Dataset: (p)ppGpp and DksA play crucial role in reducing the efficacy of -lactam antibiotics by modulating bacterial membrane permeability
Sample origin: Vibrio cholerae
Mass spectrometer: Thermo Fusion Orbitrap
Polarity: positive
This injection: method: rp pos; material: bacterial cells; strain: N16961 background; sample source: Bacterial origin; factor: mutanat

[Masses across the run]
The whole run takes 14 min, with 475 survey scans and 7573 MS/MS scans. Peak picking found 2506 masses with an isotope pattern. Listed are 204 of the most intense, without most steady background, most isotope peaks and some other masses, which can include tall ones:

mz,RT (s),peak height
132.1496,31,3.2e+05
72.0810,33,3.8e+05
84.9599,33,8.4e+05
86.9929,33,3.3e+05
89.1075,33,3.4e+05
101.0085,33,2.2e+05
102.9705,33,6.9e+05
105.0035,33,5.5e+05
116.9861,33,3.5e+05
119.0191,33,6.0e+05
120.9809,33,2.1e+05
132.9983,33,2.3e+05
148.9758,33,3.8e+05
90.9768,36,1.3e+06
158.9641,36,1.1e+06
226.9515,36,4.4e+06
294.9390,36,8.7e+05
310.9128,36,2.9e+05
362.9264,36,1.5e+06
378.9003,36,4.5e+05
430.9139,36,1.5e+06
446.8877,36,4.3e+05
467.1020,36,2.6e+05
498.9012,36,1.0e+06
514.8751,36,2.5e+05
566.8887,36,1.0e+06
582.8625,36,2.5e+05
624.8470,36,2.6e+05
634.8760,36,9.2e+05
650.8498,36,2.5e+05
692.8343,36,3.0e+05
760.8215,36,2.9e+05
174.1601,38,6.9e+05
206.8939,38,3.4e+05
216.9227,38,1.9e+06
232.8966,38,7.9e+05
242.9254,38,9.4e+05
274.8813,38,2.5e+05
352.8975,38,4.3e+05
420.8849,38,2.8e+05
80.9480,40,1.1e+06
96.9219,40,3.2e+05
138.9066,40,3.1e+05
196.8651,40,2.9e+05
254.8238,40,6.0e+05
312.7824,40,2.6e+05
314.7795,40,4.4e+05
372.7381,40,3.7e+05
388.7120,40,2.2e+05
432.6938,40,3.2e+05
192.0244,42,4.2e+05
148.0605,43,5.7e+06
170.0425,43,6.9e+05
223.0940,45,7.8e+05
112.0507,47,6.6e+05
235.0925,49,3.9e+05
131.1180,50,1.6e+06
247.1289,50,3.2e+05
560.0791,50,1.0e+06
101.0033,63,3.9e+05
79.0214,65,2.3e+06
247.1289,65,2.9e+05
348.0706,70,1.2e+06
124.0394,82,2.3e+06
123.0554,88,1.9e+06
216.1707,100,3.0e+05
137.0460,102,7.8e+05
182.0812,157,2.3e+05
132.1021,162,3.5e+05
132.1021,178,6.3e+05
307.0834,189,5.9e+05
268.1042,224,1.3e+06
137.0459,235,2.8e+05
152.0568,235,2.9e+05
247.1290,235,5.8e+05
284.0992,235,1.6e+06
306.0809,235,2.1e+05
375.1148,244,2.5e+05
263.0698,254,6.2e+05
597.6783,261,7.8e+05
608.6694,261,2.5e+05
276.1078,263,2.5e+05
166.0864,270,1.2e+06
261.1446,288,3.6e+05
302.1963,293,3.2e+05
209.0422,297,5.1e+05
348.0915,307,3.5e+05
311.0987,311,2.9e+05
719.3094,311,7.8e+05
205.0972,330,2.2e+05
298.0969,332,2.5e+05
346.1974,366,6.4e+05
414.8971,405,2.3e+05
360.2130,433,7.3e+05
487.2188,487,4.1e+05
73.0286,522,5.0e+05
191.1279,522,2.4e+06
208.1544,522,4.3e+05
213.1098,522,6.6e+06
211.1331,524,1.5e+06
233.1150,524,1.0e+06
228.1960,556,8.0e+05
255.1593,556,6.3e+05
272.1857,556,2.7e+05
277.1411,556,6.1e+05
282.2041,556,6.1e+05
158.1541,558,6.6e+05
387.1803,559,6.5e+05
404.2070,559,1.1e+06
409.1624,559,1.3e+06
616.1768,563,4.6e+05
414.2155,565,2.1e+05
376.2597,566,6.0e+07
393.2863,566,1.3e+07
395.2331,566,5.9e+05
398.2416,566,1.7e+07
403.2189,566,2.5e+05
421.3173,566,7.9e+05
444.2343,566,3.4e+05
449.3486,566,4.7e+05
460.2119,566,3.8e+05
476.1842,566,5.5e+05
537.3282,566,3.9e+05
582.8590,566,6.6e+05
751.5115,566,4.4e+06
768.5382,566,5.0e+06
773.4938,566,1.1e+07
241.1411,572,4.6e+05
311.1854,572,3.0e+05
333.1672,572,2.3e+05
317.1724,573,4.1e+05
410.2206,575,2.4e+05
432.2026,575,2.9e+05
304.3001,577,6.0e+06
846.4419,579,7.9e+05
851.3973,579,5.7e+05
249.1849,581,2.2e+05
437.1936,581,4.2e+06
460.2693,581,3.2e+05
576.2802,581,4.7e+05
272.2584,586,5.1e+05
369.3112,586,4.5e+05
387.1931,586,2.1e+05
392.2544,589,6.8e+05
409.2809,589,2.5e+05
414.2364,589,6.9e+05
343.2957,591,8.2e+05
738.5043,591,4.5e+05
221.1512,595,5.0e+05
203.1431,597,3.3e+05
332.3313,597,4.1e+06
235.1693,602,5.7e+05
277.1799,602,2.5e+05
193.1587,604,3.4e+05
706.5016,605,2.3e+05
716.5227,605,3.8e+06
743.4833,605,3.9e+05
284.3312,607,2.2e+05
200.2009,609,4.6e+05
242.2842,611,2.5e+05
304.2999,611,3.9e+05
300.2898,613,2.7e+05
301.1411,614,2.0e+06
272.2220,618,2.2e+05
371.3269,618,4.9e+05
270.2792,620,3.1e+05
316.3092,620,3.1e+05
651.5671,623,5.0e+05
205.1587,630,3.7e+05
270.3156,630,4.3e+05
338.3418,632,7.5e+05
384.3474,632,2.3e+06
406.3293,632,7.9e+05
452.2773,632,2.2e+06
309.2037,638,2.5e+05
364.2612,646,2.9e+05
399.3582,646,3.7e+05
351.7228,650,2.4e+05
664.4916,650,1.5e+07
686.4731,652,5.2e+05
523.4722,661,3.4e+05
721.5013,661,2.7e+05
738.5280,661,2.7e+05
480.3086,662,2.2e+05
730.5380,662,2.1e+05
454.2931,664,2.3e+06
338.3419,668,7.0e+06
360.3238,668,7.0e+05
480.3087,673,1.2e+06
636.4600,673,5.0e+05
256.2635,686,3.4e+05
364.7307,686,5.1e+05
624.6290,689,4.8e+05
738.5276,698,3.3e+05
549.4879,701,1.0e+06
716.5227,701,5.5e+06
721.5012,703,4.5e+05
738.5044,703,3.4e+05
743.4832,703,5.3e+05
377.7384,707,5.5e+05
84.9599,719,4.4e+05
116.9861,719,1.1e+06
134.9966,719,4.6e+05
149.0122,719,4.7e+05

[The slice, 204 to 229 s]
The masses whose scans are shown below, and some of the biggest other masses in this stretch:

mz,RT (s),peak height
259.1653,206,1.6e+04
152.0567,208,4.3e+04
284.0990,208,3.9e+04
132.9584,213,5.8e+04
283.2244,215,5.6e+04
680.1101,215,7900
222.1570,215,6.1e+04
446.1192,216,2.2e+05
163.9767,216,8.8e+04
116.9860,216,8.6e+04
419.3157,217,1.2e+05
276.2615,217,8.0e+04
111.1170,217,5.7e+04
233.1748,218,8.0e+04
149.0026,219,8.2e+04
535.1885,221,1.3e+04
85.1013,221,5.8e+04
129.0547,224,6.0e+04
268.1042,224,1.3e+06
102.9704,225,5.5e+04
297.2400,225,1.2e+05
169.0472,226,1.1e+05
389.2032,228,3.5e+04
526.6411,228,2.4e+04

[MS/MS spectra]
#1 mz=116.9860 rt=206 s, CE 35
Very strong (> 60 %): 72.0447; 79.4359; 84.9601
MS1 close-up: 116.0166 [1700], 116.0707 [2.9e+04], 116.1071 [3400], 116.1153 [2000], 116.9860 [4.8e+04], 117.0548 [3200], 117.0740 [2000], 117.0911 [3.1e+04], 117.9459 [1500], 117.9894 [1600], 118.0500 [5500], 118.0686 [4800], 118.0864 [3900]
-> Reads as inorganic or metal-containing ion. A better scan would help confirm this. Estimated probability 0.78.

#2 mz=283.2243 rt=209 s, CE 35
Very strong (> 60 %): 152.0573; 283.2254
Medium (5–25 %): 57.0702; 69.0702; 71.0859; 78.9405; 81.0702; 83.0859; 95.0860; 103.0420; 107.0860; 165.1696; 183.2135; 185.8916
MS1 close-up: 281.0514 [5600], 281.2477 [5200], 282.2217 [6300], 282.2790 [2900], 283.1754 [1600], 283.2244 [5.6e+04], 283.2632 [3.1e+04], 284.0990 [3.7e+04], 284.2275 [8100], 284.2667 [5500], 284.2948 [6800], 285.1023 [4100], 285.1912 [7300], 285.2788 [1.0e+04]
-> Composition C15H32NaO3+; not identified further. Another ion of the same compound would help confirm this.

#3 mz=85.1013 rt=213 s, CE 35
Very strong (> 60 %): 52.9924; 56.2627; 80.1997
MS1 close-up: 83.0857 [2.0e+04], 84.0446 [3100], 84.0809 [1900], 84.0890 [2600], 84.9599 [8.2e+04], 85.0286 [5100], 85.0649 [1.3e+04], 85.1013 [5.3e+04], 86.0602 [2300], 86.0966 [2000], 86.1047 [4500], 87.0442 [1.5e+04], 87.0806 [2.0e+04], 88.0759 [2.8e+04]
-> Ion formula probably C6H13+. A better scan would help confirm this. Some main peaks are unassigned, so the spectrum may be mixed. The spectrum may be mixed.

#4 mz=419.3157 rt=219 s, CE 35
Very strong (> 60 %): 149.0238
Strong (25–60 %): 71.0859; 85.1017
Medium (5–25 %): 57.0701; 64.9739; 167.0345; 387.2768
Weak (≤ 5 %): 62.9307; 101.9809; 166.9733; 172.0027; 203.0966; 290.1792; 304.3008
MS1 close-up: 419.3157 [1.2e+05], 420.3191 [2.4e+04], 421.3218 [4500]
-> Fragments with one fitting formula: 85.1017 C6H13+, 71.0859 C5H11+, 57.0701 C4H9+. Formula candidates: C26H43O4+, score 0.83. Top candidate: [M+H]+ of C26H42O4. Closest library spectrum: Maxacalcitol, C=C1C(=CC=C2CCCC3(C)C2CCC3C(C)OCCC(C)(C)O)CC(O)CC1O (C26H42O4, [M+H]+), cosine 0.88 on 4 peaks; too weak to name it.

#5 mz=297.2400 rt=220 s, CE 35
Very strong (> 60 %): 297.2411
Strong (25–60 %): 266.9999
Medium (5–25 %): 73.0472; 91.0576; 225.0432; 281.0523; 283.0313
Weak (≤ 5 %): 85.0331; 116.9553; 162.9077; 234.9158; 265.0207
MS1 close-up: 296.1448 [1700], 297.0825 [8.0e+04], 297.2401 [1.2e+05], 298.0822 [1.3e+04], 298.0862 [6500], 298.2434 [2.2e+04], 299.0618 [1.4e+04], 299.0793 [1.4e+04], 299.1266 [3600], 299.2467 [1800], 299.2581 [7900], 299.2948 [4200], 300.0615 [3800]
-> Composition C16H34NaO3+; not identified further. Another ion of the same compound would help confirm this. Some main peaks are unassigned, so the spectrum may be mixed.

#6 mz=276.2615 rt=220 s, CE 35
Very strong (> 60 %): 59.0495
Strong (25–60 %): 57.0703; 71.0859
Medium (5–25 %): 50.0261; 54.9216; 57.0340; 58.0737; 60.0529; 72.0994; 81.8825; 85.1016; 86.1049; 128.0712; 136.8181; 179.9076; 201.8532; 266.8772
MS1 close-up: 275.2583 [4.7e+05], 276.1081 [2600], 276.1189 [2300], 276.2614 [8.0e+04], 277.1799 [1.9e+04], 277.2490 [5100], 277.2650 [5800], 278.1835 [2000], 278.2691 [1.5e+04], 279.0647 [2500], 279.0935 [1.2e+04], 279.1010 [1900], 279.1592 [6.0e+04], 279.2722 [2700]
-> Ion C16H35O3+, likely [M+H]+ of C16H34O3; structure open. The selected precursor is its M+1 isotope peak. Estimated probability 0.92.

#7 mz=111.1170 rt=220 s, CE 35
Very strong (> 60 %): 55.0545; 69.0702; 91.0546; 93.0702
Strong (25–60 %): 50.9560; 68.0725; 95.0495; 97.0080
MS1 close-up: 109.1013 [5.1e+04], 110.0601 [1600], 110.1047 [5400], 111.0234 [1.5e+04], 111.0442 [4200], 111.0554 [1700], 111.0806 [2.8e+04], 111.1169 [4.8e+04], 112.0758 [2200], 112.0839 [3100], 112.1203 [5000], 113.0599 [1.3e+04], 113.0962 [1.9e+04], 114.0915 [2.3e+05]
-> Mass differences fit C3H6 to 69.0702, C4H8 to 55.0545. Composition C8H15+; not identified further. Some main peaks are unassigned, so the spectrum may be mixed. The spectrum may be mixed.

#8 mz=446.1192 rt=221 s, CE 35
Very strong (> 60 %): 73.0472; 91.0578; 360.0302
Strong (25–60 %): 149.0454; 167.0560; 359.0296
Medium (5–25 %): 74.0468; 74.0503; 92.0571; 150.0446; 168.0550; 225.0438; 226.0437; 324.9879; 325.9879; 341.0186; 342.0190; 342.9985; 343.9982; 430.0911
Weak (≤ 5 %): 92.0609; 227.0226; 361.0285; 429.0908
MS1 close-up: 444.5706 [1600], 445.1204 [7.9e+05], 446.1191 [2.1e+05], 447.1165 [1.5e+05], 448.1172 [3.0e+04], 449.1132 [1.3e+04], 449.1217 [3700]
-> Reads as siloxane background ion. Estimated probability 0.95.

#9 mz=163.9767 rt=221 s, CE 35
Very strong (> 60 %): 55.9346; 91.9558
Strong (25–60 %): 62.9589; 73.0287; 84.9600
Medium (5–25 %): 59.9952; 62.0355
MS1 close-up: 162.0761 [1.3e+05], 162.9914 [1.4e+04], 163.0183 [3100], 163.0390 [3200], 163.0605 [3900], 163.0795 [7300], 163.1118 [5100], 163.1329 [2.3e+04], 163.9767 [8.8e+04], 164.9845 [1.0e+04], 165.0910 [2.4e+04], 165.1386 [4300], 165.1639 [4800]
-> Reads as inorganic or metal-containing ion. Estimated probability 0.80.

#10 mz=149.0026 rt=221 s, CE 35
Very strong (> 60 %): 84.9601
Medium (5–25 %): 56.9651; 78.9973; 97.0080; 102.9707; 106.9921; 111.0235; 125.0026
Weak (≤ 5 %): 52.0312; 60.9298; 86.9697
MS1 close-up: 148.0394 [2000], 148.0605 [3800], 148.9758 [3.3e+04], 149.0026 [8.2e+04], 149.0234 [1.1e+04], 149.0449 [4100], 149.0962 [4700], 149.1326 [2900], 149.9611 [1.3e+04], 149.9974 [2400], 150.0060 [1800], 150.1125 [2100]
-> Probably not a sample metabolite as such: calcium adduct ion, CaC5H5N2O+. Estimated probability 0.70.

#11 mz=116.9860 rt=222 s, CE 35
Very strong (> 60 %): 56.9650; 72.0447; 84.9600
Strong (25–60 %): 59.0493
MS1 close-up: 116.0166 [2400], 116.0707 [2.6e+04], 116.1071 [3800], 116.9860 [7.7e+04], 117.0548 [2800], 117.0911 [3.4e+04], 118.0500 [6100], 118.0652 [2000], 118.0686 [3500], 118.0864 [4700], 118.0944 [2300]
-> Reads as inorganic or metal-containing ion. Estimated probability 0.80.

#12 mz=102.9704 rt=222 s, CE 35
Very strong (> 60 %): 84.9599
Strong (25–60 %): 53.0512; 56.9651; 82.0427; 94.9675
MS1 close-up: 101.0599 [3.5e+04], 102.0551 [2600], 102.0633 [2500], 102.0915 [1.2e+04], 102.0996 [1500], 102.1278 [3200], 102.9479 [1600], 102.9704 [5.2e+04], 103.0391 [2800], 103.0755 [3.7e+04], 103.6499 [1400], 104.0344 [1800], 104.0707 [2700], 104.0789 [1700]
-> Reads as inorganic or metal-containing ion. Estimated probability 0.65.

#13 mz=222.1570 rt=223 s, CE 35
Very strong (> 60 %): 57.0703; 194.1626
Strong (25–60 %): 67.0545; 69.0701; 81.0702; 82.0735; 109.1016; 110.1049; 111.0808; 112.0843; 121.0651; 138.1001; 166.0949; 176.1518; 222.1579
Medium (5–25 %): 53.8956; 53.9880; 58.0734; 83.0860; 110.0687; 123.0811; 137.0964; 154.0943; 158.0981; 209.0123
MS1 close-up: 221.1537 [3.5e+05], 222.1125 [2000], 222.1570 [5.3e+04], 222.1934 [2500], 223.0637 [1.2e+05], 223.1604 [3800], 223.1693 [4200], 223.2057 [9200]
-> Mass differences fit CO to 194.1626, CH2O2 to 176.1518, C4H8 to 166.0949, C5H8 to 154.0943. Composition C14H21O2+; not identified further. The selected precursor is its M+1 isotope peak.

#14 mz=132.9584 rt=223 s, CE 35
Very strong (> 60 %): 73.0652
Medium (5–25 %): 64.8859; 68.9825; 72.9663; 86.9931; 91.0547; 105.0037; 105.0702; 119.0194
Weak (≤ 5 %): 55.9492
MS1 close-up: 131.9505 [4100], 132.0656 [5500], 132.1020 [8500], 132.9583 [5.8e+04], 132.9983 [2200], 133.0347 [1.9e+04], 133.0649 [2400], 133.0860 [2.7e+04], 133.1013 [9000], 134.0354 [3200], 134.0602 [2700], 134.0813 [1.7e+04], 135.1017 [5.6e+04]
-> No confident match or formula. The spectrum may be mixed.

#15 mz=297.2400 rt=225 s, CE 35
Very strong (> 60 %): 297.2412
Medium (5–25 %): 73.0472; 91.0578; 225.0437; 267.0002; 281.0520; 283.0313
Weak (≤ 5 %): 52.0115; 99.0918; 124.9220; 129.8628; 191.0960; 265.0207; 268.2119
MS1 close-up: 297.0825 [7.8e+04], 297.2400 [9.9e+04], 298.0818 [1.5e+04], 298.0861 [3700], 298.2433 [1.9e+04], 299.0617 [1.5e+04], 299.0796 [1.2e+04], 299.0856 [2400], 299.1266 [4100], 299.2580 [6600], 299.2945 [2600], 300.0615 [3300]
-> Composition C16H34NaO3+; not identified further. Another ion of the same compound would help confirm this. Some main peaks are unassigned, so the spectrum may be mixed.

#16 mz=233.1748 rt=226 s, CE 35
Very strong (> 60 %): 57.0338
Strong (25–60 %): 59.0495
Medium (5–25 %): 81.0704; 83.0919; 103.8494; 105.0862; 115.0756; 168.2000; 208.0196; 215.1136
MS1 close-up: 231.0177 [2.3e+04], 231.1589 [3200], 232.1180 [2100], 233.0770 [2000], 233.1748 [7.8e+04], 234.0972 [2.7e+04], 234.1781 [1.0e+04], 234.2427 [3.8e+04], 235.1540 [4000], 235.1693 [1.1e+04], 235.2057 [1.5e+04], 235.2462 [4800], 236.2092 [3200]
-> Composition C12H25O4+; not identified further. Estimated probability 0.98.
Structure candidates, most likely first: 5% C=CCOCC(C)OCC(C)OCC(C)O as [M+H]+ | 5% Tetrapropylene glycol, CC(O)COC(C)COC(C)COC(C)CO as [M+H-H2O]+ | 90% none of these

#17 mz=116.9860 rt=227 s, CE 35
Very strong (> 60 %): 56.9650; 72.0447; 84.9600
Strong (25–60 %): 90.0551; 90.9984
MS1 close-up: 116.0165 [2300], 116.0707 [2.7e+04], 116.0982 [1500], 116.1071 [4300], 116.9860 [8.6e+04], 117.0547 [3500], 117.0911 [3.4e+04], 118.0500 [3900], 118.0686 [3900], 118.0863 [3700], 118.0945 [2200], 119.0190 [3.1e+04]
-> Reads as inorganic or metal-containing ion. Estimated probability 0.80.

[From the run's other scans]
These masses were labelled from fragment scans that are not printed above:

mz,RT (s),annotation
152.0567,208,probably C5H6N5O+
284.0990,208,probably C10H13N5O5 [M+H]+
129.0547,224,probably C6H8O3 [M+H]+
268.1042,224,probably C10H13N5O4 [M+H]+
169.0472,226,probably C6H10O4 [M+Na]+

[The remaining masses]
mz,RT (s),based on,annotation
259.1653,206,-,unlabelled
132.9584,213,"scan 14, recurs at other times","unlabelled (perhaps background, or a peak's tail)"
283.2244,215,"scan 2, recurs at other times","probably C15H32NaO3+ (perhaps background, or a peak's tail)"
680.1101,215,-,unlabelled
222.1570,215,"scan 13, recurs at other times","perhaps an isotope peak of C14H21O2+ (perhaps background, or a peak's tail)"
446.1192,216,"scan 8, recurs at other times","probably a siloxane background ion (perhaps background, or a peak's tail)"
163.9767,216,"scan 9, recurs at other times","probably an inorganic or metal-containing ion (perhaps background, or a peak's tail)"
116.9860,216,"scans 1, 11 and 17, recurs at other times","probably an inorganic or metal-containing ion (perhaps background, or a peak's tail)"
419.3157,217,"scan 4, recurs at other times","unlabelled (perhaps background, or a peak's tail)"
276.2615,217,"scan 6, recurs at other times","perhaps an isotope peak of C16H35O3+ (perhaps background, or a peak's tail)"
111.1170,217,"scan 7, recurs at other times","probably C8H15+ (the spectrum may be mixed) (perhaps background, or a peak's tail)"
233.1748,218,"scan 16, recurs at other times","C12H25O4+ (perhaps background, or a peak's tail)"
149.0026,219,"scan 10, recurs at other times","probably a calcium adduct ion (perhaps background, or a peak's tail)"
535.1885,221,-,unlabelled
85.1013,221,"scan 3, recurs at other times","tentatively C6H13+ (the spectrum may be mixed) (perhaps background, or a peak's tail)"
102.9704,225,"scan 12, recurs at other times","probably an inorganic or metal-containing ion (perhaps background, or a peak's tail)"
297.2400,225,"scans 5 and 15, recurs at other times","probably C16H34NaO3+ (the spectrum may be mixed) (perhaps background, or a peak's tail)"
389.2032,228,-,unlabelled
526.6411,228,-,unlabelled